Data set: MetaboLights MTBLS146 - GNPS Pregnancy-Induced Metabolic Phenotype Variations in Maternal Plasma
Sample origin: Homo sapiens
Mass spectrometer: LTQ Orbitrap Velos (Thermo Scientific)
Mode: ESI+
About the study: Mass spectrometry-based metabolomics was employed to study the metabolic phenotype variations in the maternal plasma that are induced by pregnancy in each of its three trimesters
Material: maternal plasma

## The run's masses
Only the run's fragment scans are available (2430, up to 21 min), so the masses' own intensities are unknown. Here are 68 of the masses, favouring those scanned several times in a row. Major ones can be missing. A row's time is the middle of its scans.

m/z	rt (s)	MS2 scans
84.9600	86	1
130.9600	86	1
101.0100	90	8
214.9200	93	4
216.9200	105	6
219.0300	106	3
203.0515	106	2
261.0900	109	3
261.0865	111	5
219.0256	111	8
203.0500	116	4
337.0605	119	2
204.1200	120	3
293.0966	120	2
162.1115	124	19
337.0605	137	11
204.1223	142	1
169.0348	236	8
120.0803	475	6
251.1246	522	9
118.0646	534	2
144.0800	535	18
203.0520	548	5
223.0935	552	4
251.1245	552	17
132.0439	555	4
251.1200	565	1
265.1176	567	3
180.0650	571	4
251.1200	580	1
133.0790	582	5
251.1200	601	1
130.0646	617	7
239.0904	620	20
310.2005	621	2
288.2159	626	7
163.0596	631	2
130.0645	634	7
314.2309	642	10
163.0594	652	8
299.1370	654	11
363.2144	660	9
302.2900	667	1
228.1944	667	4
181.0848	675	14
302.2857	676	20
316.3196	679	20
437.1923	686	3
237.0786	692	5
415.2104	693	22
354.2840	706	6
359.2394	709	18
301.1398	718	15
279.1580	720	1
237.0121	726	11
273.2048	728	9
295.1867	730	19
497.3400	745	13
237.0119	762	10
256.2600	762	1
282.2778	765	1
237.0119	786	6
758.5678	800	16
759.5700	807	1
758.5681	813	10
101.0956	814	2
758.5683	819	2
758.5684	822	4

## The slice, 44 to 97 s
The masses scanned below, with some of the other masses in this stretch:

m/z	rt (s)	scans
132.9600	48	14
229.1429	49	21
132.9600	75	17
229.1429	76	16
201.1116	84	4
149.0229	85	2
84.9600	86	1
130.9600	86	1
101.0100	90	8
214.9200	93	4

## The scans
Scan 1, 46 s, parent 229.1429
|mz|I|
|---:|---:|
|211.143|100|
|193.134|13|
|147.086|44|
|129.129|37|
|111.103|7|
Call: Best ion formula, uncertain: C12H21O4+. A better scan would help confirm this. Much of the strong signal is not assigned to this ion.

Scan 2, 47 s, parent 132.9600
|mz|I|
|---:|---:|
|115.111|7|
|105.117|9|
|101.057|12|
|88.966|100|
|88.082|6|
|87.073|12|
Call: Reads as inorganic or metal-containing ion. A better scan would help confirm this. Estimated probability 0.78.

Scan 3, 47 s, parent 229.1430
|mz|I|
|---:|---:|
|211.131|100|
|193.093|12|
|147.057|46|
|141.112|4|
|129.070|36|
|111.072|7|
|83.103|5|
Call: Best ion formula, uncertain: C12H21O4+. A better scan would help confirm this. Estimated probability 0.87.
Assigned peaks: 211.131 C12H19O3+ loss of H2O; 129.070 C10H9+

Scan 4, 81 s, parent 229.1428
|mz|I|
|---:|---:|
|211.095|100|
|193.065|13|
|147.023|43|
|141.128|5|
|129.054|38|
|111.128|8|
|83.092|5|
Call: Best ion formula, uncertain: C12H21O4+. A better scan would help confirm this. Much of the strong signal is not assigned to this ion.

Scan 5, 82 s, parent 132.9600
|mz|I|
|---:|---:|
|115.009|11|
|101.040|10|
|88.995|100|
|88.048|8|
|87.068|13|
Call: Reads as inorganic or metal-containing ion. A better scan would help confirm this. Estimated probability 0.78.

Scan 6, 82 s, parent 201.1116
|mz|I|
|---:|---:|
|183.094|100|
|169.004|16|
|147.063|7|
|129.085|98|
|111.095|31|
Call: Best ion formula, uncertain: C10H17O4+. A better scan would help confirm this. Much of the strong signal is not assigned to this ion.

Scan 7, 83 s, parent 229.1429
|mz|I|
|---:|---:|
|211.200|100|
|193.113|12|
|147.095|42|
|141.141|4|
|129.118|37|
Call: Ion formula C12H21O4+; adduct and structure open. A better scan would help confirm this. Much of the strong signal is not assigned to this ion.

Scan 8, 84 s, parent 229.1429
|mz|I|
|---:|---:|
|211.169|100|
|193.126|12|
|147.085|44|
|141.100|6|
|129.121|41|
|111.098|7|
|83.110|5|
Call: Best ion formula, uncertain: C12H21O4+. A better scan would help confirm this. Much of the strong signal is not assigned to this ion.

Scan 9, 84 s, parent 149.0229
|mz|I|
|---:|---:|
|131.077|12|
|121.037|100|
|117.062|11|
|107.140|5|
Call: Best ion formula, uncertain: C8H5O3+. A better scan would help confirm this. Much of the strong signal is not assigned to this ion.

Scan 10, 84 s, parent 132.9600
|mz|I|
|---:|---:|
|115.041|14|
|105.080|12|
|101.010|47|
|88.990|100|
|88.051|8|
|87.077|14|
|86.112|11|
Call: Reads as inorganic or metal-containing ion. A better scan would help confirm this. Estimated probability 0.78.

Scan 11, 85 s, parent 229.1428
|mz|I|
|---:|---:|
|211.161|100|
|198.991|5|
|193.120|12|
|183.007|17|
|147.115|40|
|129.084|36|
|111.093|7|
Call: Best ion formula, uncertain: C12H21O4+. A better scan would help confirm this. Much of the strong signal is not assigned to this ion.

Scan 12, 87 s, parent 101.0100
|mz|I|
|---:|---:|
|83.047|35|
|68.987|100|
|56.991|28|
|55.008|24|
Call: Reads as inorganic or metal-containing ion. A better scan would help confirm this. Estimated probability 0.78.

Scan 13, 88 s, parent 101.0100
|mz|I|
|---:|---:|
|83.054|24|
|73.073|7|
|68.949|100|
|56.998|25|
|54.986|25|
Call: Reads as inorganic or metal-containing ion. A better scan would help confirm this. Estimated probability 0.78.

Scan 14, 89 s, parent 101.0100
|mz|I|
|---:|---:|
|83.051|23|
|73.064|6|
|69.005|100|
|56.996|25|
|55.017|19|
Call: Reads as inorganic or metal-containing ion. A better scan would help confirm this. Estimated probability 0.78.

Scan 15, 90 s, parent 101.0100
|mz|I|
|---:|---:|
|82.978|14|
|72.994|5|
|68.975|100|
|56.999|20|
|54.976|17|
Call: Reads as inorganic or metal-containing ion. Estimated probability 0.65.

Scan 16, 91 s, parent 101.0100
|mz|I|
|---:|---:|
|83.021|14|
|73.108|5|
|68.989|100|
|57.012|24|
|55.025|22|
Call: Reads as inorganic or metal-containing ion. A better scan would help confirm this. Estimated probability 0.78.

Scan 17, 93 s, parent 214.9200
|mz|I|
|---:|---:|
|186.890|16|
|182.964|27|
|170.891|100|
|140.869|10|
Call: Reads as inorganic or metal-containing ion. A better scan would help confirm this. Estimated probability 0.78.

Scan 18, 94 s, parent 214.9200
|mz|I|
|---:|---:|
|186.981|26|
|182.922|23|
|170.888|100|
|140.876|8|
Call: Reads as inorganic or metal-containing ion. Estimated probability 0.80.

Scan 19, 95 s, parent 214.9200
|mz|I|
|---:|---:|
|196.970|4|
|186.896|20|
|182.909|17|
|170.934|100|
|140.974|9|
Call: Reads as inorganic or metal-containing ion. Estimated probability 0.65.

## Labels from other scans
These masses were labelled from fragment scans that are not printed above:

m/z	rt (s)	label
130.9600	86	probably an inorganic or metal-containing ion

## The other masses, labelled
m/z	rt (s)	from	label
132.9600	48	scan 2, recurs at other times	probably an inorganic or metal-containing ion (perhaps background, or a peak's tail)
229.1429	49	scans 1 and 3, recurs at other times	tentatively C12H21O4+ (the spectrum may be mixed) (perhaps background, or a peak's tail)
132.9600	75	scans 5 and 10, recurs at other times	probably an inorganic or metal-containing ion (perhaps background, or a peak's tail)
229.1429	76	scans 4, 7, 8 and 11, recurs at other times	tentatively C12H21O4+ (the spectrum may be mixed) (perhaps background, or a peak's tail)
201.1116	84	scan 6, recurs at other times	tentatively C10H17O4+ (the spectrum may be mixed) (perhaps background, or a peak's tail)
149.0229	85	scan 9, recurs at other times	tentatively C8H5O3+ (the spectrum may be mixed) (perhaps background, or a peak's tail)
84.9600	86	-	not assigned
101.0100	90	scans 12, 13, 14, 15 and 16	probably an inorganic or metal-containing ion
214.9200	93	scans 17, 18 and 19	probably an inorganic or metal-containing ion